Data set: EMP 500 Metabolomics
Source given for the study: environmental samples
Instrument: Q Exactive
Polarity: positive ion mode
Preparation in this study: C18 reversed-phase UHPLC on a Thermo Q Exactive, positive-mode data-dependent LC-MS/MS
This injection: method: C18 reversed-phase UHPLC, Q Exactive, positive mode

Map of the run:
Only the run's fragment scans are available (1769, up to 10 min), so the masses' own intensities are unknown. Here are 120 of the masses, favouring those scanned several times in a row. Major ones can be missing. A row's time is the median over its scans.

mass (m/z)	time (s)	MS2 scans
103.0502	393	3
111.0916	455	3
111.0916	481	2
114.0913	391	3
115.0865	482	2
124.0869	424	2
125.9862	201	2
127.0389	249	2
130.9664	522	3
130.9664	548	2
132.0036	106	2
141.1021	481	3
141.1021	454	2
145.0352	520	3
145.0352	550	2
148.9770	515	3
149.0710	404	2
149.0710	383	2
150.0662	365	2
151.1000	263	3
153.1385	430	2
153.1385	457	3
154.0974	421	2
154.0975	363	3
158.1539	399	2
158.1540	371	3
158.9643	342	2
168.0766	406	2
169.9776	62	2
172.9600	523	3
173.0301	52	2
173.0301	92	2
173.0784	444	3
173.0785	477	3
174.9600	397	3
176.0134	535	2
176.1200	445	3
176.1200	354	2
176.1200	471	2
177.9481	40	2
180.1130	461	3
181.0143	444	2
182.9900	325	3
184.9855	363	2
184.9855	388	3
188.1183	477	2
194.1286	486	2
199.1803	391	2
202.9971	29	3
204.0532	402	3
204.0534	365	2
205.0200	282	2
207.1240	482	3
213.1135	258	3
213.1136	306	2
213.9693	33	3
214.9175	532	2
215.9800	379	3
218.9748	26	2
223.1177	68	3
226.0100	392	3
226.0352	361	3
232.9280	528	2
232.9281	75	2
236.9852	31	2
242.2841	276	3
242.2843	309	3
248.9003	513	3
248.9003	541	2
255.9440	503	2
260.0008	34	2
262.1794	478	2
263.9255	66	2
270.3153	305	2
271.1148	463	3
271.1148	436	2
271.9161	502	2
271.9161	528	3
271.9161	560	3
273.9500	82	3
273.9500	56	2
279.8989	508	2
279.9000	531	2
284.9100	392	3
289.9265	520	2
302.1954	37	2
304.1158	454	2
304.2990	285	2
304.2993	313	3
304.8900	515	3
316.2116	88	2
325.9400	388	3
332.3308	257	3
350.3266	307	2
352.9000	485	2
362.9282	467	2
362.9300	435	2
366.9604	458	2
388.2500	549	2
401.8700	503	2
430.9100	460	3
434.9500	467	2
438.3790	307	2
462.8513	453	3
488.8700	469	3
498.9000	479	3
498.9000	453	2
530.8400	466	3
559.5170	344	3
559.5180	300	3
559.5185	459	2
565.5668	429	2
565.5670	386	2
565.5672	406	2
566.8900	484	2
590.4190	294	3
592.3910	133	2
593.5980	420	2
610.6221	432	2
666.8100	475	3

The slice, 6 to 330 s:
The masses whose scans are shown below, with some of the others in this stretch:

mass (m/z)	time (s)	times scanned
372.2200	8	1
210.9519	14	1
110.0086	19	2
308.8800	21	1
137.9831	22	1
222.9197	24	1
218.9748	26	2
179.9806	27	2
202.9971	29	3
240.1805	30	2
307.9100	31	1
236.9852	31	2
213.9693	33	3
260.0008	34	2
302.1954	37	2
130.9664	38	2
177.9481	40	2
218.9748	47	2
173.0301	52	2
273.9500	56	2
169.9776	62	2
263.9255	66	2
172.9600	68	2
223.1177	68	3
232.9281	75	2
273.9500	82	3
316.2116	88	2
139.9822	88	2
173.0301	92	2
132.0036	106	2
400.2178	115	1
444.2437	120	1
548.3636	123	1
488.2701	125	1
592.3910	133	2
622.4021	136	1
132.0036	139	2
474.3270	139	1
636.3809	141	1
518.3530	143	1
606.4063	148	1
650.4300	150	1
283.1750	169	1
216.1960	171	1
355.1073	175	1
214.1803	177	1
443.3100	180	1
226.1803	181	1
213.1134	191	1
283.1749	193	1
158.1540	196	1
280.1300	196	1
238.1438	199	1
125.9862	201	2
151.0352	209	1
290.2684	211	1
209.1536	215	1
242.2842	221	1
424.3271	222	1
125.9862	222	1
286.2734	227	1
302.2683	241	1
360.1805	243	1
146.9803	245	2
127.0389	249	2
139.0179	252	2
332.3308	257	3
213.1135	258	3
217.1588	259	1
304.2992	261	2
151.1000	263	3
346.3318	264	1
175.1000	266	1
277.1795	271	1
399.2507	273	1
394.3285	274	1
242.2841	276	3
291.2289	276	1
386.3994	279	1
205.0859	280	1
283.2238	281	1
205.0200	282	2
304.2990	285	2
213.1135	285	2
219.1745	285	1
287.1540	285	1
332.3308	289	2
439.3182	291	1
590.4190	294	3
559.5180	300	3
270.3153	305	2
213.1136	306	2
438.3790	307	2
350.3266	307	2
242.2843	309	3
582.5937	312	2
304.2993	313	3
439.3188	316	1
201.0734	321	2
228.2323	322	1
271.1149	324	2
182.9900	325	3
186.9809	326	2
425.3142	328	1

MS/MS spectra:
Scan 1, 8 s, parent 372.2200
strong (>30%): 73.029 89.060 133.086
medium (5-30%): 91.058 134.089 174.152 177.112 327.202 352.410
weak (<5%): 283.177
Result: Candidate ion formulas, none certain: C19H34NO4S+ 0.77. The first would be C19H33NO4S as [M+H]+. If C19H34NO4S+: assigned product ions: 91.058 C4H11S+, 73.029 C3H5O2+. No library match.

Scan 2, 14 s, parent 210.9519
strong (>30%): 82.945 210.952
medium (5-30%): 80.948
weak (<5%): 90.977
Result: Likely inorganic or metal-containing ion.

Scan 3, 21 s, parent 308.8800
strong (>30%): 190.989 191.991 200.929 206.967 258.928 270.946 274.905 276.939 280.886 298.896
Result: Likely inorganic or metal-containing ion.

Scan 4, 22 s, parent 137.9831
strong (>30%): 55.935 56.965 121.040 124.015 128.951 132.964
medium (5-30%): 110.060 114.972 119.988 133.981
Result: Likely inorganic or metal-containing ion.

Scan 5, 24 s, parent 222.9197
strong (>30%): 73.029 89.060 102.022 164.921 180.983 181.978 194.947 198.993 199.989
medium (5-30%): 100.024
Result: No formula scored well. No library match.

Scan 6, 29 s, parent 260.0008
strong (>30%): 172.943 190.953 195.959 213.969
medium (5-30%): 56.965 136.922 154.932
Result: Likely inorganic or metal-containing ion.

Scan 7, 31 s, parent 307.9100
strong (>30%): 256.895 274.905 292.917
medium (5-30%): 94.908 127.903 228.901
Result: Likely inorganic or metal-containing ion.

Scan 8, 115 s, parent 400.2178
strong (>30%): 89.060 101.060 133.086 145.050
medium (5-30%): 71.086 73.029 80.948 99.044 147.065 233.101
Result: Likely formula C16H30O10 ([M+NH4]+, ion C16H34NO10+).
Peaks: m/z 71.086 C5H11+; m/z 73.029 C3H5O2+; m/z 89.060 C4H9O2+; m/z 99.044 C5H7O2+; m/z 101.060 C5H9O2+; m/z 133.086 C6H13O3+; m/z 145.050 C6H9O4+; m/z 147.065 C6H11O4+
Ranked candidates for C16H30O10 [M+NH4]+: O=C(O)CCC(=O)OCCOCCOCCOCCOCCOCCO (in silico) 9%; bis[2-[2-(2-hydroxyethoxy)ethoxy]ethyl] butanedioate, O=C(CCC(=O)OCCOCCOCCO)OCCOCCOCCO 9%; none of these 82%

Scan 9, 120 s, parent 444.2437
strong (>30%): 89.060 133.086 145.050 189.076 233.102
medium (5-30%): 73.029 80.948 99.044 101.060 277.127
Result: Likely formula C18H34O11 ([M+NH4]+, ion C18H38NO11+).
Peaks: m/z 73.029 C3H5O2+; m/z 89.060 C4H9O2+; m/z 99.044 C5H7O2+; m/z 101.060 C5H9O2+; m/z 133.086 C6H13O3+; m/z 145.050 C6H9O4+; m/z 189.076 C8H13O5+; m/z 233.102 C10H17O6+
Ranked candidates for C18H34O11 [M+NH4]+: O=C(O)CCC(=O)OCCOCCOCCOCCOCCOCCOCCO (in silico) 15%; none of these 85%

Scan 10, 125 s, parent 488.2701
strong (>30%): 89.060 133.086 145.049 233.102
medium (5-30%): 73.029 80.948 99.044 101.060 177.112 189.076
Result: Likely formula C20H38O12 ([M+NH4]+, ion C20H42NO12+).
Peaks: m/z 73.029 C3H5O2+; m/z 89.060 C4H9O2+; m/z 99.044 C5H7O2+; m/z 101.060 C5H9O2+; m/z 133.086 C6H13O3+; m/z 145.049 C6H9O4+; m/z 177.112 C8H17O4+; m/z 189.076 C8H13O5+; m/z 233.102 C10H17O6+
Ranked candidates for C20H38O12 [M+NH4]+: O=C(O)CCC(=O)OCCOCCOCCOCCOCCOCCOCCOCCO (in silico) 19%; none of these 81%

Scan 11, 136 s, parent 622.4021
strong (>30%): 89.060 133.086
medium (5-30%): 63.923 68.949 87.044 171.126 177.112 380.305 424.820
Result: Likely formula C27H56O14 ([M+NH4]+, ion C27H60NO14+). Likely class: Organooxygen compounds.
Peaks: m/z 87.044 C4H7O2+; m/z 89.060 C4H9O2+; m/z 133.086 C6H13O3+; m/z 177.112 C8H17O4+

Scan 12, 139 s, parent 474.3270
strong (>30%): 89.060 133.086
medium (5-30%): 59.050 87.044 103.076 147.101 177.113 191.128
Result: Likely formula C21H44O10 ([M+NH4]+, ion C21H48NO10+). Likely class: Organooxygen compounds.
Peaks: m/z 59.050 C3H7O+; m/z 87.044 C4H7O2+; m/z 89.060 C4H9O2+; m/z 103.076 C5H11O2+; m/z 133.086 C6H13O3+; m/z 147.101 C7H15O3+; m/z 177.113 C8H17O4+; m/z 191.128 C9H19O4+
Ranked candidates for C21H44O10 [M+NH4]+: CCOCCOCCOCCOCCOCCOCCOCCOCCOCCOC 12%; none of these 88%

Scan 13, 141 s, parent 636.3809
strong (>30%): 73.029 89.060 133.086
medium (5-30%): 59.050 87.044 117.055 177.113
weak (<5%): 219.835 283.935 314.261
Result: Likely formula C27H54O15 ([M+NH4]+, ion C27H58NO15+). Likely class: Carboxylic acids and derivatives.
Peaks: m/z 59.050 C3H7O+; m/z 73.029 C3H5O2+; m/z 87.044 C4H7O2+; m/z 89.060 C4H9O2+; m/z 117.055 C5H9O3+; m/z 133.086 C6H13O3+; m/z 177.113 C8H17O4+
Ranked candidates for C27H54O15 [M+NH4]+: O=C(O)CCOCCOCCOCCOCCOCCOCCOCCOCCOCCOCCOCCOCCO 16%; O=COCCOCCOCCOCCOCCOCCOCCOCCOCCOCCOCCOCCOCCO (in silico) 11%; COC(=O)COCCOCCOCCOCCOCCOCCOCCOCCOCCOCCOCCOCCO 7%; none of these 66%

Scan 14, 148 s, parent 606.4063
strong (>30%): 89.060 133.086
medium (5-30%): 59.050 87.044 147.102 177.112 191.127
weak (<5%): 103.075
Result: Likely formula C27H56O13 ([M+NH4]+, ion C27H60NO13+). Likely class: Organooxygen compounds.
Peaks: m/z 59.050 C3H7O+; m/z 87.044 C4H7O2+; m/z 89.060 C4H9O2+; m/z 103.075 C5H11O2+; m/z 133.086 C6H13O3+; m/z 147.102 C7H15O3+; m/z 177.112 C8H17O4+; m/z 191.127 C9H19O4+

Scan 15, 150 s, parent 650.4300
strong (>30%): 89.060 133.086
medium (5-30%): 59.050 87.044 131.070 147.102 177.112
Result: Likely formula C29H60O14 ([M+NH4]+, ion C29H64NO14+). Likely class: Organooxygen compounds.
Peaks: m/z 59.050 C3H7O+; m/z 87.044 C4H7O2+; m/z 89.060 C4H9O2+; m/z 131.070 C6H11O3+; m/z 133.086 C6H13O3+; m/z 147.102 C7H15O3+; m/z 177.112 C8H17O4+

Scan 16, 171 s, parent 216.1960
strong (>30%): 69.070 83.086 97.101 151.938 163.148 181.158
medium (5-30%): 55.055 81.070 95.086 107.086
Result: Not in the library, but it fragments like 12-Hydroxy lauric acid (O=C(O)CCCCCCCCCCCO) offset by -0.9840 = +HN -O. (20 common, 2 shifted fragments) That gives C12H25NO2 ([M+H]+). The scaffold is a hypothesis.
Peaks: m/z 55.055 C4H7+; m/z 69.070 C5H9+; m/z 81.070 C6H9+; m/z 83.086 C6H11+; m/z 95.086 C7H11+; m/z 97.101 C7H13+; m/z 107.086 C8H11+; m/z 163.148 C12H19+ loss of 2 H2O + NH3; m/z 181.158 C12H21O+ loss of H2O + NH3

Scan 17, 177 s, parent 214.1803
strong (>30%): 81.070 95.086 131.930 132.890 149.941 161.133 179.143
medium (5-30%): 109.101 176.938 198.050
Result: Likely formula C12H20O2 ([M+NH4]+, ion C12H24NO2+).
Peaks: m/z 81.070 C6H9+; m/z 95.086 C7H11+; m/z 109.101 C8H13+; m/z 161.133 C12H17+ loss of 2 H2O + NH3; m/z 179.143 C12H19O+ loss of H2O + NH3

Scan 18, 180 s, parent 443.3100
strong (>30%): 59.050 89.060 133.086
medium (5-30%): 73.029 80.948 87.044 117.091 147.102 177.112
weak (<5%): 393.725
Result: Tentative composition C23H43N2O6+. This scan alone may not settle the call.
Peaks: m/z 59.050 C3H7O+; m/z 73.029 C3H5O2+; m/z 87.044 C4H7O2+; m/z 117.091 C6H13O2+; m/z 147.102 C7H15O3+

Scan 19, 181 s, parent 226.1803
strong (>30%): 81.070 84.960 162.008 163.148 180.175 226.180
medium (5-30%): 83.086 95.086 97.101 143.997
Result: The ion is C13H24NO2+.
Peaks: m/z 81.070 C6H9+; m/z 83.086 C6H11+; m/z 95.086 C7H11+; m/z 97.101 C7H13+; m/z 163.148 C12H19+ loss of CH5NO2; m/z 180.175 C12H22N+ loss of CH2O2; m/z 226.180 precursor

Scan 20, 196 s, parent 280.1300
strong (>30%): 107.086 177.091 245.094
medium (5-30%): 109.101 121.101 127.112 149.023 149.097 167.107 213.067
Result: Mass differences fit H2O + NH3 to 245.094. Small ions: 149.097 C10H13O+, 127.112 C8H15O+, 121.101 C9H13+, 109.101 C8H13+, 107.086 C8H11+. Candidate ion formulas, none certain: C11H23NO5P+ 0.46. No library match.

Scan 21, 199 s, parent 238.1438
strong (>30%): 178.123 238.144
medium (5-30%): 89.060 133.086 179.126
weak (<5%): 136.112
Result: Likely formula C13H19NO3 ([M+H]+, ion C13H20NO3+).
Peaks: m/z 136.112 C9H14N+; m/z 178.123 C11H16NO+ loss of C2H4O2; m/z 238.144 precursor

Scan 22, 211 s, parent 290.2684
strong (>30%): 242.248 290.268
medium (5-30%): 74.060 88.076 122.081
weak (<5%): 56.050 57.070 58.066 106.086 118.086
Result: The ion is C16H36NO3+. Likely class: Organonitrogen compounds.
Peaks: m/z 56.050 C3H6N+; m/z 57.070 C4H9+; m/z 58.066 C3H8N+; m/z 74.060 C3H8NO+; m/z 88.076 C4H10NO+; m/z 106.086 C4H12NO2+; m/z 118.086 C5H12NO2+; m/z 122.081 C4H12NO3+; m/z 242.248 C15H32NO+ loss of CH4O2; m/z 290.268 precursor

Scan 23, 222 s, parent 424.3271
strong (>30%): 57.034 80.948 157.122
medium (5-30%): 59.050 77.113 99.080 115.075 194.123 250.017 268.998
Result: Likely formula C21H42O7 ([M+NH4]+, ion C21H46NO7+). Likely class: Organooxygen compounds.
Peaks: m/z 57.034 C3H5O+; m/z 59.050 C3H7O+; m/z 99.080 C6H11O+; m/z 115.075 C6H11O2+; m/z 157.122 C9H17O2+
Ranked candidates for C21H42O7 [M+NH4]+: C=CCOCC(C)OCC(C)OCC(C)OCC(C)OCC(C)OCC(C)O 48%; C=CCOC(C)COC(C)COC(C)COC(C)COC(C)COC(C)CO (in silico) 4%; none of these 48%

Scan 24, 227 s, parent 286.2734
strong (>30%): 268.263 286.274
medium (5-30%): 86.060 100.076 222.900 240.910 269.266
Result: Likely formula C17H35NO2 ([M+H]+, ion C17H36NO2+).
Peaks: m/z 86.060 C4H8NO+; m/z 100.076 C5H10NO+; m/z 268.263 C17H34NO+ loss of H2O; m/z 286.274 precursor

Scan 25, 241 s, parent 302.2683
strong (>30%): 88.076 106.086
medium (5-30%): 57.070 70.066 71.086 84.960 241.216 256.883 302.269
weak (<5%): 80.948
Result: Likely formula C17H35NO3 ([M+H]+, ion C17H36NO3+). Likely class: Fatty Acyls.
Peaks: m/z 57.070 C4H9+; m/z 70.066 C4H8N+; m/z 71.086 C5H11+; m/z 88.076 C4H10NO+; m/z 106.086 C4H12NO2+; m/z 241.216 C15H29O2+ loss of C2H7NO; m/z 302.269 precursor
Ranked candidates for C17H35NO3 [M+H]+: N,N-bis(2-hydroxyethyl)tridecanamide, CCCCCCCCCCCCC(=O)N(CCO)CCO 16%; none of these 84%

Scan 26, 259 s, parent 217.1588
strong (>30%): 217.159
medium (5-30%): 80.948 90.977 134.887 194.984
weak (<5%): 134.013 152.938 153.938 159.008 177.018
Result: Tentative composition C15H21O+. This scan alone may not settle the call.

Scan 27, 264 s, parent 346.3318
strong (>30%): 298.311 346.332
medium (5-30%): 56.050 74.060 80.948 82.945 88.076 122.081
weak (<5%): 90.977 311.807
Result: The ion is C20H44NO3+.
Peaks: m/z 56.050 C3H6N+; m/z 74.060 C3H8NO+; m/z 88.076 C4H10NO+; m/z 122.081 C4H12NO3+; m/z 298.311 C19H40NO+ loss of CH4O2; m/z 346.332 precursor
Ranked candidates for C20H44NO3 [M]+: CCCCCCCCCCCCCCCC[N+](CO)(CO)CCO (in silico) 9%; CCCCCCCCCCCCCCCC[N+](O)(CCO)CCO (in silico) 7%; none of these 84%

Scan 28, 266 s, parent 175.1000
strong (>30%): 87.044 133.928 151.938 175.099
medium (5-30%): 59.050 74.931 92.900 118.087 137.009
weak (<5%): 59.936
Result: No formula scored well. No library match.

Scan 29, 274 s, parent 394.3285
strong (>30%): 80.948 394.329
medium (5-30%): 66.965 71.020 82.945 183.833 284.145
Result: The ion is C22H45NNaO3+. This ion alone may not settle the call.

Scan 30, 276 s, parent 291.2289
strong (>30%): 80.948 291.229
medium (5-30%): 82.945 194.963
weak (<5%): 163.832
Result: The ion is C17H32NaO2+. This ion alone may not settle the call.

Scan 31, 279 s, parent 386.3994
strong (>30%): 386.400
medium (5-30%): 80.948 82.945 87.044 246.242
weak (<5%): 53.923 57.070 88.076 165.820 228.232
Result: The ion is C24H52NO2+.
Peaks: m/z 57.070 C4H9+; m/z 87.044 C4H7O2+; m/z 88.076 C4H10NO+; m/z 228.232 C14H30NO+; m/z 246.242 C14H32NO2+; m/z 386.400 precursor

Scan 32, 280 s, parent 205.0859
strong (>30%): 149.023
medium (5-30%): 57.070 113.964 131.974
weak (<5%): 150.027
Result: Likely Monobutyl phthalate, CCCCOC(=O)c1ccccc1C(=O)O (C12H14O4, [M+H-H2O]+). Likely class: Benzene and substituted derivatives.
Peaks: m/z 57.070 C4H9+ from *CCCC; m/z 149.023 C8H5O3+ from *C(=O)c1ccccc1C(=O)O
Ranked candidates for C12H14O4 [M+H-H2O]+: Monobutyl phthalate, CCCCOC(=O)c1ccccc1C(=O)O 74%; none of these 26%

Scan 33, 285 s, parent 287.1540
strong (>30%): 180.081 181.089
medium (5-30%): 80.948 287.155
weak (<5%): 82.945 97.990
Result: Tentative composition C20H19N2+.
Peaks: m/z 180.081 C13H10N+; m/z 181.089 C13H11N+•; m/z 287.155 precursor

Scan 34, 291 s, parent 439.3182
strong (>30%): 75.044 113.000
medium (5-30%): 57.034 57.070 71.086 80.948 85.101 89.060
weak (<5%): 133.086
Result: [M+H]+ of C22H47O6P; a weak lead is mLPA(O-18:0), CCCCCCCCCCCCCCCCCCOCC(O)COP(=O)(O)OC or something close to it. Likely class: Glycerophospholipids.
Peaks: m/z 57.034 C3H5O+; m/z 57.070 C4H9+; m/z 71.086 C5H11+; m/z 75.044 C3H7O2+; m/z 85.101 C6H13+; m/z 113.000 CH6O4P+

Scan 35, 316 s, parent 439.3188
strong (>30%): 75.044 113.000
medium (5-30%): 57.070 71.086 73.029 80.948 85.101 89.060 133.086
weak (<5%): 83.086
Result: [M+H]+ of C22H47O6P; a weak lead is mLPA(O-18:0), CCCCCCCCCCCCCCCCCCOCC(O)COP(=O)(O)OC or something close to it. Likely class: Glycerophospholipids.
Peaks: m/z 57.070 C4H9+; m/z 71.086 C5H11+; m/z 73.029 C3H5O2+; m/z 75.044 C3H7O2+; m/z 83.086 C6H11+; m/z 85.101 C6H13+; m/z 113.000 CH6O4P+

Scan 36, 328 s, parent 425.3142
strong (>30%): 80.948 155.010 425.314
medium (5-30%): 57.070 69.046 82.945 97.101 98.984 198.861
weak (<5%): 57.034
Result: Likely formula C25H42N2O2 ([M+Na]+, ion C25H42N2NaO2+). Likely class: Benzene and substituted derivatives. This ion alone may not settle the call.
Peaks: m/z 57.034 C3H5O+; m/z 57.070 C4H9+; m/z 69.046 C3H5N2+; m/z 97.101 C7H13+; m/z 425.314 precursor

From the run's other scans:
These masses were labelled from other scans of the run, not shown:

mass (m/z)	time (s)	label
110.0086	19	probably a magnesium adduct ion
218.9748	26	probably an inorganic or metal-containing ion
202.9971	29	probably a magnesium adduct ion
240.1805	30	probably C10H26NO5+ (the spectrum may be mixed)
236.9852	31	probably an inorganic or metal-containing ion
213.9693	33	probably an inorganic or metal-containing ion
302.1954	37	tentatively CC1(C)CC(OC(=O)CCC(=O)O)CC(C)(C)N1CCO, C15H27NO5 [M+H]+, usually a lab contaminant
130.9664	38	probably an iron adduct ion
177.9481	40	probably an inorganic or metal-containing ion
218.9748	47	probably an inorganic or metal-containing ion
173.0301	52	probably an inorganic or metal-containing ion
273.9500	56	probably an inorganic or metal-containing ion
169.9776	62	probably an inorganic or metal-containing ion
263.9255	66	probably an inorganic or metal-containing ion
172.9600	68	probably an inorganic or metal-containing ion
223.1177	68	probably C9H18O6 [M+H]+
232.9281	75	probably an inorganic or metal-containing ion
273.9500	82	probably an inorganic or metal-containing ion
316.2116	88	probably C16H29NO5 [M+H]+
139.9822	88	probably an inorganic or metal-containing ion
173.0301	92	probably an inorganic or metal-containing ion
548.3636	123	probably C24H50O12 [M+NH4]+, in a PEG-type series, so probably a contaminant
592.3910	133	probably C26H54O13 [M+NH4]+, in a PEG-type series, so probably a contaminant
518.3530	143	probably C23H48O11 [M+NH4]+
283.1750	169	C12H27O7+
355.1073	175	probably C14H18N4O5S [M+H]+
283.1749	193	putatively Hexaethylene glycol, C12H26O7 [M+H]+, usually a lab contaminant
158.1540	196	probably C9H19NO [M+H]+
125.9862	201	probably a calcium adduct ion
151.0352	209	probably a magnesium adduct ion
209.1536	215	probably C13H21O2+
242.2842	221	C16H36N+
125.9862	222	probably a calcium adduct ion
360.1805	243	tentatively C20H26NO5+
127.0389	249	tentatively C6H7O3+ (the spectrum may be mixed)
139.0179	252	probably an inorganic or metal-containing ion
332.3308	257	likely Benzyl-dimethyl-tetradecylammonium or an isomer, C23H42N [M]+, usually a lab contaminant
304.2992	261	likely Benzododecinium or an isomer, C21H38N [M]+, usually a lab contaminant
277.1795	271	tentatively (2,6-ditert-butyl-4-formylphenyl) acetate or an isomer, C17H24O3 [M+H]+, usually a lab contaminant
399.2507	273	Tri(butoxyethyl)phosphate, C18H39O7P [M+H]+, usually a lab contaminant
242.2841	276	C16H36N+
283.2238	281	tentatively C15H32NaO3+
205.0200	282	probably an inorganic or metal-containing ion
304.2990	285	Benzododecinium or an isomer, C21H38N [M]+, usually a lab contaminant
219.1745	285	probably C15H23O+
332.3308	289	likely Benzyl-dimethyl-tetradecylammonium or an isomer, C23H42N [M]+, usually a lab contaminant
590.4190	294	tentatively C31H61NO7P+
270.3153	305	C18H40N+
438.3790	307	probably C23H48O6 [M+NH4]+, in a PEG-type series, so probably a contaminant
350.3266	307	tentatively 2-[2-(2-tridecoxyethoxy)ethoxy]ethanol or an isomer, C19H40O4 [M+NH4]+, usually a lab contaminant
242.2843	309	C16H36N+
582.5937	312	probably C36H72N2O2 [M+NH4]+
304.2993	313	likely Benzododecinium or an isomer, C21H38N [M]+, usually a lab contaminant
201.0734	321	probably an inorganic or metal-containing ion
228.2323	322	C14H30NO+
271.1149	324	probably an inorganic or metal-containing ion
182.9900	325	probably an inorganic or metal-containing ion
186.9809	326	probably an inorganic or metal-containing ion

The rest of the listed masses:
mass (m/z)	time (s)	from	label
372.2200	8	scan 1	no label
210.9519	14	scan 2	probably an inorganic or metal-containing ion
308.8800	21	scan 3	probably an inorganic or metal-containing ion
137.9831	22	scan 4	probably an inorganic or metal-containing ion
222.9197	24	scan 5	no label
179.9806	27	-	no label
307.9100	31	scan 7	probably an inorganic or metal-containing ion
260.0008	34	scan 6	probably an inorganic or metal-containing ion
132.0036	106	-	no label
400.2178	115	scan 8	probably C16H30O10 [M+NH4]+
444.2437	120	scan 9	probably C18H34O11 [M+NH4]+
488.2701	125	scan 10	probably C20H38O12 [M+NH4]+
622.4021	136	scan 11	probably C27H56O14 [M+NH4]+
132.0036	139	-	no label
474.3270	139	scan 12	probably C21H44O10 [M+NH4]+
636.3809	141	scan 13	probably C27H54O15 [M+NH4]+
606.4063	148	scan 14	probably C27H56O13 [M+NH4]+
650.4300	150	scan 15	probably C29H60O14 [M+NH4]+
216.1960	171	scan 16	probably C12H25NO2 [M+H]+
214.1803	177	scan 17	probably C12H20O2 [M+NH4]+
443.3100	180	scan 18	tentatively C23H43N2O6+
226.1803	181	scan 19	C13H24NO2+
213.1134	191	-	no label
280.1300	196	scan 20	no label
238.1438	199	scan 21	probably C13H19NO3 [M+H]+
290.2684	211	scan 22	C16H36NO3+
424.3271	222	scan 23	probably C21H42O7 [M+NH4]+
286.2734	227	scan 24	probably C17H35NO2 [M+H]+
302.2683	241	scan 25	probably C17H35NO3 [M+H]+
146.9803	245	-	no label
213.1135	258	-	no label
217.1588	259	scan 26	tentatively C15H21O+
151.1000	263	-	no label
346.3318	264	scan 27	C20H44NO3+
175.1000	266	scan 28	no label
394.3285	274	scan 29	probably C22H45NNaO3+
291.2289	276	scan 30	probably C17H32NaO2+
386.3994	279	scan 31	C24H52NO2+
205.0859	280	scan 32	likely Monobutyl phthalate, C12H14O4 [M+H-H2O]+, usually a lab contaminant
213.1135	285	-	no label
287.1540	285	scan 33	tentatively C20H19N2+
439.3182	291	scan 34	tentatively mLPA(O-18:0) or an isomer, C22H47O6P [M+H]+
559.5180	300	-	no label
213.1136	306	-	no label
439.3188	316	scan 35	tentatively mLPA(O-18:0) or an isomer, C22H47O6P [M+H]+
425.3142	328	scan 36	probably C25H42N2O2 [M+Na]+